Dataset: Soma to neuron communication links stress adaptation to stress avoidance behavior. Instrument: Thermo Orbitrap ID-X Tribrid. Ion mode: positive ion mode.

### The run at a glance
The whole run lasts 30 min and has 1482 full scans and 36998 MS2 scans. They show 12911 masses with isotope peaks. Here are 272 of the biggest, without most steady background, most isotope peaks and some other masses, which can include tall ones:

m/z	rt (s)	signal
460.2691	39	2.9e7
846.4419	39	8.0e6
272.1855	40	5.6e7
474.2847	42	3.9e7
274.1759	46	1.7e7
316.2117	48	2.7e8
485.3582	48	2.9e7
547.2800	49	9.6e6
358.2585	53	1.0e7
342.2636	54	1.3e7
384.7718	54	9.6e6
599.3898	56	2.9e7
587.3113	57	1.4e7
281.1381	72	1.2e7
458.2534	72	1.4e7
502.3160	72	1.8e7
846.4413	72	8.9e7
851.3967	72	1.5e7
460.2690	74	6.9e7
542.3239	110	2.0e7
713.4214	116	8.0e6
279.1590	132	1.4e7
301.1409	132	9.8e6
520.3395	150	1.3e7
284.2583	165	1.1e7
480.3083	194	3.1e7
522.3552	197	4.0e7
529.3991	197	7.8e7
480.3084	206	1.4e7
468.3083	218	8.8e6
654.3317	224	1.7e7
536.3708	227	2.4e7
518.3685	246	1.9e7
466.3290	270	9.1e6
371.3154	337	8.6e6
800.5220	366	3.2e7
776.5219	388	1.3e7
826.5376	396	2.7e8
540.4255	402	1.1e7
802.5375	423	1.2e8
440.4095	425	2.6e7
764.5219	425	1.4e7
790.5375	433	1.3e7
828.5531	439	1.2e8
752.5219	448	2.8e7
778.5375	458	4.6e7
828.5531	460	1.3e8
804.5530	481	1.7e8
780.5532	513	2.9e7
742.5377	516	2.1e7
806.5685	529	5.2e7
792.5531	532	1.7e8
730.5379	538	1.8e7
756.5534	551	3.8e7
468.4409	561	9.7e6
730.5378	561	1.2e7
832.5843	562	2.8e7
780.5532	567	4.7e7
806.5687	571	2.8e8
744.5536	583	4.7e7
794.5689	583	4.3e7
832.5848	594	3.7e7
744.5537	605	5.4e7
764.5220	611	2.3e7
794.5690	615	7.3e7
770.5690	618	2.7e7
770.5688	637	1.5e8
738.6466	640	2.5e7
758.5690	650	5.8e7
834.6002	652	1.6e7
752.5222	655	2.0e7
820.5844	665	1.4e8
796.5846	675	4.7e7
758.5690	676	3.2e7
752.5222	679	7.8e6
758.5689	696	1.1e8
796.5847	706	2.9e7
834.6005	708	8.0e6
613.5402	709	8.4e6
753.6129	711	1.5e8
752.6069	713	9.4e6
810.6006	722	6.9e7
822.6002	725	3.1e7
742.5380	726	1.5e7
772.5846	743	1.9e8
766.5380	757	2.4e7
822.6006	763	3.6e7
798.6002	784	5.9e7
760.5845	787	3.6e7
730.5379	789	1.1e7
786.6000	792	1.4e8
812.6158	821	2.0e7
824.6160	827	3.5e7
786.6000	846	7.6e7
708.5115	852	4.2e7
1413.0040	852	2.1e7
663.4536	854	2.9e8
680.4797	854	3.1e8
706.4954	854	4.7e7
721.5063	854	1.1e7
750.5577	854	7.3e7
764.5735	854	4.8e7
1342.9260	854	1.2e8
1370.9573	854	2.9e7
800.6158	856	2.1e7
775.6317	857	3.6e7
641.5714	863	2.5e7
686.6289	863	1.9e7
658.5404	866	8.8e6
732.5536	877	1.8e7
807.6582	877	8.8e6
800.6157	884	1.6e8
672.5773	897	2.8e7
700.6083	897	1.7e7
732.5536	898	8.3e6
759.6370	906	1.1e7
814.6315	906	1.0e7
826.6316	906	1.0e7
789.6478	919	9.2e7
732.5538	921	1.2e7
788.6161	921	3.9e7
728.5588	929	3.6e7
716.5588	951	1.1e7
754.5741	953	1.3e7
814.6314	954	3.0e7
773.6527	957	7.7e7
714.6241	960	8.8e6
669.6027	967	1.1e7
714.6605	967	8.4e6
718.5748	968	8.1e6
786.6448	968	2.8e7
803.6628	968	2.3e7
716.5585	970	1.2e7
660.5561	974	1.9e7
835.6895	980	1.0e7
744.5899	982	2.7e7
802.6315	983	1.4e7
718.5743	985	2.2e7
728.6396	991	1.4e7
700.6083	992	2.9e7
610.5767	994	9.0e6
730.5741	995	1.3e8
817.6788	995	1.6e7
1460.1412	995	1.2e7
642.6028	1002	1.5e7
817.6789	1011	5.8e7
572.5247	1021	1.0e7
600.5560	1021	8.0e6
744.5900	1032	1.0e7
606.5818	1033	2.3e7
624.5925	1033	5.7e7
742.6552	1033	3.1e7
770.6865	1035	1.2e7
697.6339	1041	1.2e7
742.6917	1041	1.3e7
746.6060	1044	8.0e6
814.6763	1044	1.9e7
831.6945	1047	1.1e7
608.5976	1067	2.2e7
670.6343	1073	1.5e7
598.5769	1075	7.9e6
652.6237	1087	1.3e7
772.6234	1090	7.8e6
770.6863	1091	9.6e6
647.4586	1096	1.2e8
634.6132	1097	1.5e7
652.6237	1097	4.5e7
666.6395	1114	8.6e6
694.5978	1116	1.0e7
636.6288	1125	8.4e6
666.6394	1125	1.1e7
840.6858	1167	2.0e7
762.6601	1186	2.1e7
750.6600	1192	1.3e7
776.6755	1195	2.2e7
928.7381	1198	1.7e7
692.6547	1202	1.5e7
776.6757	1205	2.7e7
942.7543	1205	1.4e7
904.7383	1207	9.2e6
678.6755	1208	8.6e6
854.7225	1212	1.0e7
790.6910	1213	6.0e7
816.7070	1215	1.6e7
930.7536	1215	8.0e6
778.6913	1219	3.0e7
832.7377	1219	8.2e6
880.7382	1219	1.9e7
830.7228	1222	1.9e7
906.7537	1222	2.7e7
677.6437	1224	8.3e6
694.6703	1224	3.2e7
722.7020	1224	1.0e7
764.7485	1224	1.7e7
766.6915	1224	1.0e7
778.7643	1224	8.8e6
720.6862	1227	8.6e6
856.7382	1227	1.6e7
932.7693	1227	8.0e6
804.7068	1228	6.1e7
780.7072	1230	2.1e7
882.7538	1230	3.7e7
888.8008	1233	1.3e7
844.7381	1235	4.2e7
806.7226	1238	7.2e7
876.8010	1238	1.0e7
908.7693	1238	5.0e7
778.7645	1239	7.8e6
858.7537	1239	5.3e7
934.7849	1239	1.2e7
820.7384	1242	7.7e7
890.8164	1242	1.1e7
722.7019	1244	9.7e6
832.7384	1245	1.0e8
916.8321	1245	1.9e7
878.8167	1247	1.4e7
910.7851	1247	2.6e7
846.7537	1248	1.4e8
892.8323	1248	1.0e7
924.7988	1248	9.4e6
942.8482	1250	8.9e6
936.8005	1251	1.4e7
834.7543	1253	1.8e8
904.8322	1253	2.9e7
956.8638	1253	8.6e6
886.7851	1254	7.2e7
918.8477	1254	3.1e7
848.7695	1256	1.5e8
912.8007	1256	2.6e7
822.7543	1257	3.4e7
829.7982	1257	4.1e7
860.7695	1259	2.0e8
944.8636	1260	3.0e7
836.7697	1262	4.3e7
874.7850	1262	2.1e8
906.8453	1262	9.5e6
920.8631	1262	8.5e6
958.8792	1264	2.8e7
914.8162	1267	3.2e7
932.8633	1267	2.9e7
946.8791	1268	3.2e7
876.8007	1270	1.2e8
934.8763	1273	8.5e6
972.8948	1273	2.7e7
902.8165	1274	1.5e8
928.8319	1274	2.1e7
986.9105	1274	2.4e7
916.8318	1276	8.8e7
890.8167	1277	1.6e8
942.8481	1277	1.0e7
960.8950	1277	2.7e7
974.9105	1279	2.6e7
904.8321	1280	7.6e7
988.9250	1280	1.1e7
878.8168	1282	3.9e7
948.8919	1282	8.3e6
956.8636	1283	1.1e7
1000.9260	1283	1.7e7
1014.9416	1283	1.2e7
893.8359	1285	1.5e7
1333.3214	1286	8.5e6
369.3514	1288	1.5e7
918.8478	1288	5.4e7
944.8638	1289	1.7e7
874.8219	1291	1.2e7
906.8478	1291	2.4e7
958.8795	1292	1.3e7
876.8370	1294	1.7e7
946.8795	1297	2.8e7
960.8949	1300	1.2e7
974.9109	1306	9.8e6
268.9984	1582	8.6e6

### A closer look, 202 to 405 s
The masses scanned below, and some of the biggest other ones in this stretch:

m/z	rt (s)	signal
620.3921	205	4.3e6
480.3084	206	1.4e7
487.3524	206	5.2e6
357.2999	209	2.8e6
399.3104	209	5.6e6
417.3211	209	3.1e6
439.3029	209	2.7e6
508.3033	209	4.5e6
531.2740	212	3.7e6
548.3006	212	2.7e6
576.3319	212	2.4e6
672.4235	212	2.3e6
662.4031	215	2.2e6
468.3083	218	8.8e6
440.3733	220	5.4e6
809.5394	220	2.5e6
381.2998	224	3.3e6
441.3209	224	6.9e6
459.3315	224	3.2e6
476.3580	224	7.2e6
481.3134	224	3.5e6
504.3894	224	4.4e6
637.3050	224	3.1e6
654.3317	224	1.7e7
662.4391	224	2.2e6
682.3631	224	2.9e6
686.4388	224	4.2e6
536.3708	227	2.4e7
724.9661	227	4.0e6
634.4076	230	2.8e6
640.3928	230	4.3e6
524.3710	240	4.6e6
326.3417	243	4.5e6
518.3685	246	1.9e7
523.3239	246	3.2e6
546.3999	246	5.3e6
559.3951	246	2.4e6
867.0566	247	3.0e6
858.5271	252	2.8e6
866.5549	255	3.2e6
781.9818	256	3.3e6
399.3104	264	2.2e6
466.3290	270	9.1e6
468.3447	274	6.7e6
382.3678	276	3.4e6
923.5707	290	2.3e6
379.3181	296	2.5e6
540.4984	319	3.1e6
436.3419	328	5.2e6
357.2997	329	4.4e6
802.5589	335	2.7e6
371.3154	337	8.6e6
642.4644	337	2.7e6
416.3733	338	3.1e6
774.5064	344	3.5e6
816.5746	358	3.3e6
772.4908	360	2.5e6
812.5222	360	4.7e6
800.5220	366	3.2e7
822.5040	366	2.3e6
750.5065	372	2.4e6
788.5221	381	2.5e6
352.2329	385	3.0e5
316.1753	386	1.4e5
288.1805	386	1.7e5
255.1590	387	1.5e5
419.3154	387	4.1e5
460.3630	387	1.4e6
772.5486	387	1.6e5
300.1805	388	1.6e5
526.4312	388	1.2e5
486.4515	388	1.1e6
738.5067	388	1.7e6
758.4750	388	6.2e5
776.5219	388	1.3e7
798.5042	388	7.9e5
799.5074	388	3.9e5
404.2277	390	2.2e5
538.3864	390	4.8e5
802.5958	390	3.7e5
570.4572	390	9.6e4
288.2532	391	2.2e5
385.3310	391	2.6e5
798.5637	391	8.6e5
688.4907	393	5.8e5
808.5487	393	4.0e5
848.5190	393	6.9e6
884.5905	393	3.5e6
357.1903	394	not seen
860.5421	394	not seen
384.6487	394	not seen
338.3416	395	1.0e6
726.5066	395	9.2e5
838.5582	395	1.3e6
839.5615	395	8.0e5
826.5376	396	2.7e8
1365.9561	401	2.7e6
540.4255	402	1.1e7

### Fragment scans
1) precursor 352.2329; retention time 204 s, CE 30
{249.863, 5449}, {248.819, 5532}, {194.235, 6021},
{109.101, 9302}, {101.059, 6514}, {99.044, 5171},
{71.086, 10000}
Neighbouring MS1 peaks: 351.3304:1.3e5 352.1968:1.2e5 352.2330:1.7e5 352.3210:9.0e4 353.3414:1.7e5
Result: Ion formula C16H34NO7+; adduct and structure open. This ion alone may not settle the call.

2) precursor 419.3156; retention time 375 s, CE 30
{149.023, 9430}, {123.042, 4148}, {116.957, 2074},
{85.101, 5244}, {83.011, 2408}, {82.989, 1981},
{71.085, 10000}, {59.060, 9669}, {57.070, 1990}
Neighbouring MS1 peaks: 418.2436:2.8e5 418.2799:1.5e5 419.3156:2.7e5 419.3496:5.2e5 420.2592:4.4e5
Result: Likely formula C26H42O4 ([M+H]+, ion C26H43O4+). Class: Benzene and substituted derivatives.

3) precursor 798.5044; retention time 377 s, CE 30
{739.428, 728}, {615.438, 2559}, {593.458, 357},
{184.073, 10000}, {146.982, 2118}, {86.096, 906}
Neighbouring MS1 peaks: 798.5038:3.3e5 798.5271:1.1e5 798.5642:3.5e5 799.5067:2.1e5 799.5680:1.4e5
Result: Peaks explained: 739.428 C41H65NaO8P+, 146.982 C2H5NaO4P+, 86.096 C5H12N+. Ion formula C44H74NNaO8P+; adduct and structure open. Class: Glycerophospholipids.

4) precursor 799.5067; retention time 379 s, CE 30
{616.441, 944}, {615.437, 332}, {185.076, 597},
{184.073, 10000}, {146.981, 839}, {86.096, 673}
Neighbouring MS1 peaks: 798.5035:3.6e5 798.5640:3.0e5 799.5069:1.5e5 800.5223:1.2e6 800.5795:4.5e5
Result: Ion formula C44H74NNaO8P+; adduct and structure open. The selected precursor is its M+1 isotope peak. The spectrum may be mixed.

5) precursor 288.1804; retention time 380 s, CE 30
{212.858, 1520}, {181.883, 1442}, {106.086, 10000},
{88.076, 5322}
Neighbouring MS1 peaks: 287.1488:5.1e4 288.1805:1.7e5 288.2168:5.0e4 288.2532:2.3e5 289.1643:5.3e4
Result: Ion formula C14H26NO5+; adduct and structure open.

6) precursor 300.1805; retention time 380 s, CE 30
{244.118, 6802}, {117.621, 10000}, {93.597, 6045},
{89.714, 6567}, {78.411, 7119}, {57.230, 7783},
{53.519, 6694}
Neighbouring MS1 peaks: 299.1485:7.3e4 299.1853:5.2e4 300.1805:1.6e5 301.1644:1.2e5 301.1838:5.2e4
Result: Best ion formula, uncertain: C15H26NO5+. A better scan would help confirm this. Some main peaks are unassigned, so the spectrum may be mixed.

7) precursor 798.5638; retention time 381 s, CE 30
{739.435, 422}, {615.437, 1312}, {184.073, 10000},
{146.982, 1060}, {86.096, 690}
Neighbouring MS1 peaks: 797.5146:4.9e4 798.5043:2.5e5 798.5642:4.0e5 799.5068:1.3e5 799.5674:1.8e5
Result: Assigned ions: 615.437 C34H64O7P+, 184.073 C5H15NO4P+, 86.096 C5H12N+. [M+H]+ of PC 36:4;O, C44H80NO9P.

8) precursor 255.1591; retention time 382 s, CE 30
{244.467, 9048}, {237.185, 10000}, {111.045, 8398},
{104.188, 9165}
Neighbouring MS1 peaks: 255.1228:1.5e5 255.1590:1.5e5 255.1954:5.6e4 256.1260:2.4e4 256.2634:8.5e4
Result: Ion formula C14H23O4+; adduct and structure open. A better scan would help confirm this. Some main peaks are unassigned, so the spectrum may be mixed. The spectrum may be mixed.

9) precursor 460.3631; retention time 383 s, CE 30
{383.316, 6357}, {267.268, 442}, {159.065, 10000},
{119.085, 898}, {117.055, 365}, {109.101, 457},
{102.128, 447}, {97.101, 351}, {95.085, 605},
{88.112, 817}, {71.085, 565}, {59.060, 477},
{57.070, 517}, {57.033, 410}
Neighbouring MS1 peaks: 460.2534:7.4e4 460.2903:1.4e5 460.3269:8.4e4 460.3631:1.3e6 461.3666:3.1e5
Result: Ion formula C25H50NO6+; adduct and structure open.

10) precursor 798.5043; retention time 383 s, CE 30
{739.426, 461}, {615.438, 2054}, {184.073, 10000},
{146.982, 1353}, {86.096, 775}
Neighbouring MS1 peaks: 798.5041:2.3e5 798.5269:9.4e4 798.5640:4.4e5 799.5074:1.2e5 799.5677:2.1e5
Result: Ion formula C44H74NNaO8P+; adduct and structure open.

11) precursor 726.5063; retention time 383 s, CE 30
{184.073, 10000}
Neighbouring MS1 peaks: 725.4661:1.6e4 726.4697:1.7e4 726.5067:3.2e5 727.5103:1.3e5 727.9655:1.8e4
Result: PC 32:4, C40H72NO8P, [M+H]+; phosphatidylcholine by its class-specific fragments.

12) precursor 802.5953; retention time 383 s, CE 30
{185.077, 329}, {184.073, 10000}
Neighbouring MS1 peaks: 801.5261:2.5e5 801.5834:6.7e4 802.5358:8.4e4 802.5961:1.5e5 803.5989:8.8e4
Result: [M+H]+ of PC 36:2;O, C44H84NO9P.

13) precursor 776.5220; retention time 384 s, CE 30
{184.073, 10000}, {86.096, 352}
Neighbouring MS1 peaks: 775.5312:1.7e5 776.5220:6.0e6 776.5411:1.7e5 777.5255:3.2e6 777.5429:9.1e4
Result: Likely formula C44H74NO8P ([M+H]+, ion C44H75NO8P+). Class: Glycerophospholipids.

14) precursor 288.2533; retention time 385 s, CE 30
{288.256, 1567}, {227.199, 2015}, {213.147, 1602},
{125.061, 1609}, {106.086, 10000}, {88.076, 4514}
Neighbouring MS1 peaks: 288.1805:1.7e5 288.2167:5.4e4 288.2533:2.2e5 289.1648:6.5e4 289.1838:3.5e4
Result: [M+H]+ of C16H33NO3: Lauryl diethanolamide, CCCCCCCCCCCC(=O)N(CCO)CCO, or an isomer much like it.
Structure candidates for C16H33NO3 [M+H]+, most likely first:
Lauryl diethanolamide, CCCCCCCCCCCC(=O)N(CCO)CCO 16%
none of these 84%

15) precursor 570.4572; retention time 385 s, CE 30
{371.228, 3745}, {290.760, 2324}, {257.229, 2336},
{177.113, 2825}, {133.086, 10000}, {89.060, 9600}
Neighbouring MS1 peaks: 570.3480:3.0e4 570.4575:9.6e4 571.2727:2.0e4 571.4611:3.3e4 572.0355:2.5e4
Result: Likely formula C29H60O9 ([M+NH4]+, ion C29H64NO9+). Class: Organooxygen compounds.
Structure candidates for C29H60O9 [M+NH4]+, most likely first:
CCCCCCCCCCCC(C)OCCOCCOCCOCCOCCOCCOCCOCCO 26%
CCCCCCCCCCCCCOCCOCCOCCOCCOCCOCCOCCOCCO 14%
CCCCCCCCCCC(CC)OCCOCCOCCOCCOCCOCCOCCOCCO (in silico) 4%
CCCCCCC(CCCCCC)OCCOCCOCCOCCOCCOCCOCCOCCO (in silico) 3%
none of these 53%

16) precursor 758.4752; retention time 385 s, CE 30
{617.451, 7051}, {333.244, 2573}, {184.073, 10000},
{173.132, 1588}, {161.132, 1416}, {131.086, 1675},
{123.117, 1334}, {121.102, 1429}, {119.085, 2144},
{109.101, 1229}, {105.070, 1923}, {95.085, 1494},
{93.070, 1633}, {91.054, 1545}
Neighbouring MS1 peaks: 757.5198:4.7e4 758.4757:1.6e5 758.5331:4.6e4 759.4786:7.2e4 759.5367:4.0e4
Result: Assigned product ions: 184.073 C5H15NO4P+, 119.085 C9H11+. Ion formula C43H69NO8P+; adduct and structure open.

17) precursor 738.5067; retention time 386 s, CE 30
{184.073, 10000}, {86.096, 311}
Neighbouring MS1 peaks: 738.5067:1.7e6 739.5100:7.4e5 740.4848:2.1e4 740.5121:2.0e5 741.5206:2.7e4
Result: Likely formula C41H72NO8P ([M+H]+, ion C41H73NO8P+).

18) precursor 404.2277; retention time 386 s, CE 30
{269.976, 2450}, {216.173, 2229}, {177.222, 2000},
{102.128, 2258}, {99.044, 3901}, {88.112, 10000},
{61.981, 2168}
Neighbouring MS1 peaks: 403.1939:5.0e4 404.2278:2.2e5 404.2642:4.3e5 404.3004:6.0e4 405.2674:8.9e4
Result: Fragments with one fitting formula: 102.128 C6H16N+, 99.044 C5H7O2+, 88.112 C5H14N+. The spectrum may be mixed.

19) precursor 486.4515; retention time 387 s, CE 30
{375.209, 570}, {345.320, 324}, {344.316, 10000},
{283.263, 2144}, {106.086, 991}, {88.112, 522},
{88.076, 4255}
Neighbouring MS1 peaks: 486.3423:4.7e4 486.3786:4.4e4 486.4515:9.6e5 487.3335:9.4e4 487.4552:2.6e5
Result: Best ion formula, uncertain: C29H60NO4+.

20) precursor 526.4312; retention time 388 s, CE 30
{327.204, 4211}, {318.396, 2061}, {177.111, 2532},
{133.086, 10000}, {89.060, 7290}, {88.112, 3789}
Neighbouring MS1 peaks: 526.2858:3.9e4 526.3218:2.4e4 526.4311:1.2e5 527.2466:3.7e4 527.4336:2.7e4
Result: Ion formula C27H60NO8+; adduct and structure open. Class: Organooxygen compounds.

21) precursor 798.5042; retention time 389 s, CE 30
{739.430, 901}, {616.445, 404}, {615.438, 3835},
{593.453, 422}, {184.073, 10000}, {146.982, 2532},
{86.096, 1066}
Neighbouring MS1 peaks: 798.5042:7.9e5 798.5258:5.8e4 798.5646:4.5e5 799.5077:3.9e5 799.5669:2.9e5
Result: Elutes with scan 13, and together they fit one molecule, C44H74NO8P, as [M+H]+ there and [M+Na]+ here. That would make the ion C44H74NNaO8P+.

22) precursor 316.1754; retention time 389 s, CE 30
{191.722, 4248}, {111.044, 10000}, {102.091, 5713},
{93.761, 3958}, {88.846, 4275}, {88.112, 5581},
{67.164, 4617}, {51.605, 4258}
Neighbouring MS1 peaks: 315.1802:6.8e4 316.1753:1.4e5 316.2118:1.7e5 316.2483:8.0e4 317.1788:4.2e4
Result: Best ion formula, uncertain: C15H26NO6+. Some main peaks are unassigned, so the spectrum may be mixed. The spectrum may be mixed.

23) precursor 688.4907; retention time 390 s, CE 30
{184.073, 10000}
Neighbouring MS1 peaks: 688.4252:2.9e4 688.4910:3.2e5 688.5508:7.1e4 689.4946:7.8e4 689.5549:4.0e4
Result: Likely formula C37H70NO8P ([M+H]+, ion C37H71NO8P+).

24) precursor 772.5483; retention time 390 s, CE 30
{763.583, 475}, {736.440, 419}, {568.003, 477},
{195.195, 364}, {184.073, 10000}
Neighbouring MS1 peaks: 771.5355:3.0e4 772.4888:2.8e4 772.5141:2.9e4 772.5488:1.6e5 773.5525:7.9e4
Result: Probably PC 34:3;O, C42H78NO9P, as [M+H]+.

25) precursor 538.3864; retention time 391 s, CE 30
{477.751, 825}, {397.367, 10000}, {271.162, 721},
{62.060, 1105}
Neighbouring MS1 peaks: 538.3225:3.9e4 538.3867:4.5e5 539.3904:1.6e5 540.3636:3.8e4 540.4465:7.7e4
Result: Assigned ions: 397.367 C25H49O3+, 62.060 C2H8NO+. Probably PE O-22:0, C27H56NO7P, as [M+H]+.

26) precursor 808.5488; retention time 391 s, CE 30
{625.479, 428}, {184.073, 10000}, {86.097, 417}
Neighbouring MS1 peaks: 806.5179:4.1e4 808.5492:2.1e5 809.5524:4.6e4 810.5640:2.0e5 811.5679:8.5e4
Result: Best ion formula, uncertain: C43H80NNaO9P+. This ion alone may not settle the call.

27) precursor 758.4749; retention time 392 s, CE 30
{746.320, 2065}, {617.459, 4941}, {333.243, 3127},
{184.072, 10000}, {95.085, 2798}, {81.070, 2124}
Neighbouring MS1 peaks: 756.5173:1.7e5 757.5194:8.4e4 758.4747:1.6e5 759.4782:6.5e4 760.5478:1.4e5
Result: Assigned product ions: 184.072 C5H15NO4P+, 95.085 C7H11+, 81.070 C6H9+. Best ion formula, uncertain: C43H69NO8P+.

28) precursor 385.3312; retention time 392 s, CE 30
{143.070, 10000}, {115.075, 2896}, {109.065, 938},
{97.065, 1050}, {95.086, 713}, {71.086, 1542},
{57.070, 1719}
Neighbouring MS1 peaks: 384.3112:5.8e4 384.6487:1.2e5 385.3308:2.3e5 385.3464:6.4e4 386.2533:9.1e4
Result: Likely formula C23H44O4 ([M+H]+, ion C23H45O4+).
Structure candidates for C23H44O4 [M+H]+, most likely first:
bis(2-ethylhexyl) heptanedioate, CCCCC(CC)COC(=O)CCCCCC(=O)OCC(CC)CCCC 13%
bis(2-ethylhexyl) 3-methylhexanedioate, CCCCC(CC)COC(=O)CCC(C)CC(=O)OCC(CC)CCCC 3%
none of these 84%

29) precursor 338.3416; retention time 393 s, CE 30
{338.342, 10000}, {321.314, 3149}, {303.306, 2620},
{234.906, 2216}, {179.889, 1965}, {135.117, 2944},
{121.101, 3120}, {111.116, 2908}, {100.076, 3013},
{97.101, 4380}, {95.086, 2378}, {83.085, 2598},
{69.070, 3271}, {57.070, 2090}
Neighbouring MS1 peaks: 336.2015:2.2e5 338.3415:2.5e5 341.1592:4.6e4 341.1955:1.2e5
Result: Fragments: 321.314 C22H41O+, 121.101 C9H13+, 97.101 C7H13+, 69.070 C5H9+. [M+H]+ of FA 22:1 amide, C22H43NO.

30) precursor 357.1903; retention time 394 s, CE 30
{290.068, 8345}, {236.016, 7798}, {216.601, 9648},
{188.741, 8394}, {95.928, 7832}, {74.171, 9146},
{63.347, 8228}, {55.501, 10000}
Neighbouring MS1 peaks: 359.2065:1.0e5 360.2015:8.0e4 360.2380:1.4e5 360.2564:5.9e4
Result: Best ion formula, uncertain: C18H29O7+. This ion alone may not settle the call. Some main peaks are unassigned, so the spectrum may be mixed.

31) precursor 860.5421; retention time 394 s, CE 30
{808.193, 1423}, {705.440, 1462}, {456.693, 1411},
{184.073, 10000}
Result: Ion formula C46H80NNaO10P+; adduct and structure open. Class: Glycerophospholipids. This ion alone may not settle the call.

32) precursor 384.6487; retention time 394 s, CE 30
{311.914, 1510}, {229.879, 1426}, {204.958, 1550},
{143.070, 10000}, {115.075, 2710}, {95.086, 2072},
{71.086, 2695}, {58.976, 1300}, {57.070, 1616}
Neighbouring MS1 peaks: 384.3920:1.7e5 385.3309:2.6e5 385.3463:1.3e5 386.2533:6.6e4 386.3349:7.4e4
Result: Fragments with one fitting formula: 143.070 C7H11O3+, 115.075 C6H11O2+, 95.086 C7H11+, 71.086 C5H11+, 57.070 C4H9+.

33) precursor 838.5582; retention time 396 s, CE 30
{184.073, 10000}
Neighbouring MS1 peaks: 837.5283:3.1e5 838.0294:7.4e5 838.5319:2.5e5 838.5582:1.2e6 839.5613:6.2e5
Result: Ion formula C46H81NO10P+; adduct and structure open.

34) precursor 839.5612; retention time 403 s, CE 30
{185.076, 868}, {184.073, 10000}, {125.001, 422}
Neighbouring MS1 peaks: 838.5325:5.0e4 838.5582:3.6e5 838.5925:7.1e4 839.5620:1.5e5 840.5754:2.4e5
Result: Tentatively the lipid PC 38:6;O2 (C46H80NO10P, [M+H]+). The selected precursor is its M+1 isotope peak.

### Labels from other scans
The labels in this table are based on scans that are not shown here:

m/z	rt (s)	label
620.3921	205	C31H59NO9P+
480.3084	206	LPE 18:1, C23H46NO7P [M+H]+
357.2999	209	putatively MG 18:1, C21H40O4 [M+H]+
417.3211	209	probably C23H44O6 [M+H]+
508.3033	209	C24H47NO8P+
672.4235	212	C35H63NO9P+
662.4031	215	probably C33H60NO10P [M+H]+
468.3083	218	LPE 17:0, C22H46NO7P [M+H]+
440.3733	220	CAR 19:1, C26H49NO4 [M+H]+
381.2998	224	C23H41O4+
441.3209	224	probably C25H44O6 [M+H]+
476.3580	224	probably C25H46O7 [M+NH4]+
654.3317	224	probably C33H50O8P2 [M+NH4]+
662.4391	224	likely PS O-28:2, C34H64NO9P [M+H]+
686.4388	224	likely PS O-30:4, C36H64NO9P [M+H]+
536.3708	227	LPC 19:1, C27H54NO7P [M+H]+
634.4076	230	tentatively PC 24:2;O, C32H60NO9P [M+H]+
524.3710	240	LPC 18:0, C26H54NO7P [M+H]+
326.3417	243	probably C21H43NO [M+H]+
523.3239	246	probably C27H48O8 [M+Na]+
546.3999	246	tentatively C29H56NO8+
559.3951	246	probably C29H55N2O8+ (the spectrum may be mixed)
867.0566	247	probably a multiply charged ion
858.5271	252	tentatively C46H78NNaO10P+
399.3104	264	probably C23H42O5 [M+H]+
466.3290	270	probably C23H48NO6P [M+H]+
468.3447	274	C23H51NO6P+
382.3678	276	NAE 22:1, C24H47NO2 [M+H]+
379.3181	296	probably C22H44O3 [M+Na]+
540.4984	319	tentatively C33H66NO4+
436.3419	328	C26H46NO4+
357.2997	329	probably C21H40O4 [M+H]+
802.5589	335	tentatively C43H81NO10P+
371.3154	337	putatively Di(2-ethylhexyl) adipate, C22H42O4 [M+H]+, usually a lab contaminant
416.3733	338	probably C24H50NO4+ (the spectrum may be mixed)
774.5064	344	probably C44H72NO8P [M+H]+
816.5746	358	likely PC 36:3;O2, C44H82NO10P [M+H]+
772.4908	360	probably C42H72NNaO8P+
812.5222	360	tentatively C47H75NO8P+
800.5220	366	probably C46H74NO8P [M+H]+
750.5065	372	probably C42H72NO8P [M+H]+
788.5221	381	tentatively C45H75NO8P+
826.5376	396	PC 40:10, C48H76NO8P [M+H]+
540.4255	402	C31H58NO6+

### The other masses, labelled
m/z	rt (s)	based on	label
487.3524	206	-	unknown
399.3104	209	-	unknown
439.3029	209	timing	probably [M+Na]+ of the molecule that gives 417.3211 (C23H44O6)
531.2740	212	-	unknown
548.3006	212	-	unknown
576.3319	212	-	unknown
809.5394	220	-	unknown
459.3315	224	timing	probably [M+H]+ of the molecule that gives 476.3580 (C25H46O7)
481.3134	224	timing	probably [M+Na]+ of the molecule that gives 476.3580 (C25H46O7)
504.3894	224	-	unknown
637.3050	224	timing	probably [M+H]+ of the molecule that gives 654.3317 (C33H50O8P2)
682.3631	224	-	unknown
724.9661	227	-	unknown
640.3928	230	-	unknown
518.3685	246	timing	probably [M+NH4]+ of the molecule that gives 523.3239 (C27H48O8)
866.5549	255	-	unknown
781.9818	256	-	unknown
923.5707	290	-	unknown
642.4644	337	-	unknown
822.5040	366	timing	probably [M+Na]+ of the molecule that gives 800.5220 (C46H74NO8P)
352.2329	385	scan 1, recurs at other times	probably C16H34NO7+ (perhaps background, or a peak's tail)
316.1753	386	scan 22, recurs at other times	tentatively C15H26NO6+ (the spectrum may be mixed) (perhaps background, or a peak's tail)
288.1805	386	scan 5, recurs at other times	C14H26NO5+ (perhaps background, or a peak's tail)
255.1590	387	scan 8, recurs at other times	probably C14H23O4+ (the spectrum may be mixed) (perhaps background, or a peak's tail)
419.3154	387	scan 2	probably C26H42O4 [M+H]+
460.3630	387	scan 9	C25H50NO6+
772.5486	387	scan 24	likely PC 34:3;O, C42H78NO9P [M+H]+
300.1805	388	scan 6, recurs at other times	tentatively C15H26NO5+ (the spectrum may be mixed) (perhaps background, or a peak's tail)
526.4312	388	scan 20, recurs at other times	C27H60NO8+ (perhaps background, or a peak's tail)
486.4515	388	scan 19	tentatively C29H60NO4+
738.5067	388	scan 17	probably C41H72NO8P [M+H]+
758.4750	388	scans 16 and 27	C43H69NO8P+
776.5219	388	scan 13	probably C44H74NO8P [M+H]+
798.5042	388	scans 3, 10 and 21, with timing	probably [M+Na]+ of the molecule that gives 776.5219 (C44H74NO8P)
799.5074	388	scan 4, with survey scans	probably an isotope peak of 798.5042
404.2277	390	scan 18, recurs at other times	unknown (perhaps background, or a peak's tail)
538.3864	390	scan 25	likely PE O-22:0, C27H56NO7P [M+H]+
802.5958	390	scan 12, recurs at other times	PC 36:2;O, C44H84NO9P [M+H]+ (perhaps background, or a peak's tail)
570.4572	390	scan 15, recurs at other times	probably C29H60O9 [M+NH4]+ (perhaps background, or a peak's tail)
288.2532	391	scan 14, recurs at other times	Lauryl diethanolamide or an isomer, C16H33NO3 [M+H]+, usually a lab contaminant (perhaps background, or a peak's tail)
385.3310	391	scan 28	probably C23H44O4 [M+H]+
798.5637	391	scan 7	PC 36:4;O, C44H80NO9P [M+H]+
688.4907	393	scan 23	probably C37H70NO8P [M+H]+
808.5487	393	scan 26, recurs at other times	tentatively C43H80NNaO9P+ (perhaps background, or a peak's tail)
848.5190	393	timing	probably [M+Na]+ of the molecule that gives 826.5376 (PC 40:10)
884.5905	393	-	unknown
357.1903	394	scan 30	tentatively C18H29O7+ (the spectrum may be mixed) (not in the survey scan, so doubtful)
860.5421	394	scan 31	probably C46H80NNaO10P+ (not in the survey scan, so doubtful)
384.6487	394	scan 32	unknown
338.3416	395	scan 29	FA 22:1 amide, C22H43NO [M+H]+, usually a lab contaminant
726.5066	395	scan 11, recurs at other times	PC 32:4, C40H72NO8P [M+H]+ (perhaps background, or a peak's tail)
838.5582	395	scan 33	C46H81NO10P+
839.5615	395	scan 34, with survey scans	probably an isotope peak of 838.5582
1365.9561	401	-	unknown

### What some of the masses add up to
- At 209 s, 2 masses probably come from one molecule, C23H44O6: 417.3211 [M+H]+ and 439.3029 [M+Na]+.
- At 224 s, 2 masses probably come from one molecule, C33H50O8P2: 654.3317 [M+NH4]+ and 637.3050 [M+H]+.
- At 224 s, 3 masses probably come from one molecule, C25H46O7: 476.3580 [M+NH4]+, 459.3315 [M+H]+ and 481.3134 [M+Na]+.
- At 246 s, 2 masses probably come from one molecule, C27H48O8: 523.3239 [M+Na]+ and 518.3685 [M+NH4]+.
- At 366 s, 2 masses probably come from one molecule, C46H74NO8P: 800.5220 [M+H]+ and 822.5040 [M+Na]+.
- At 388 s, 2 masses probably come from one molecule, C44H74NO8P: 776.5219 [M+H]+ and 798.5042 [M+Na]+.
- At 396 s, 2 masses probably come from one molecule, PC 40:10 (C48H76NO8P): 826.5376 [M+H]+ and 848.5190 [M+Na]+.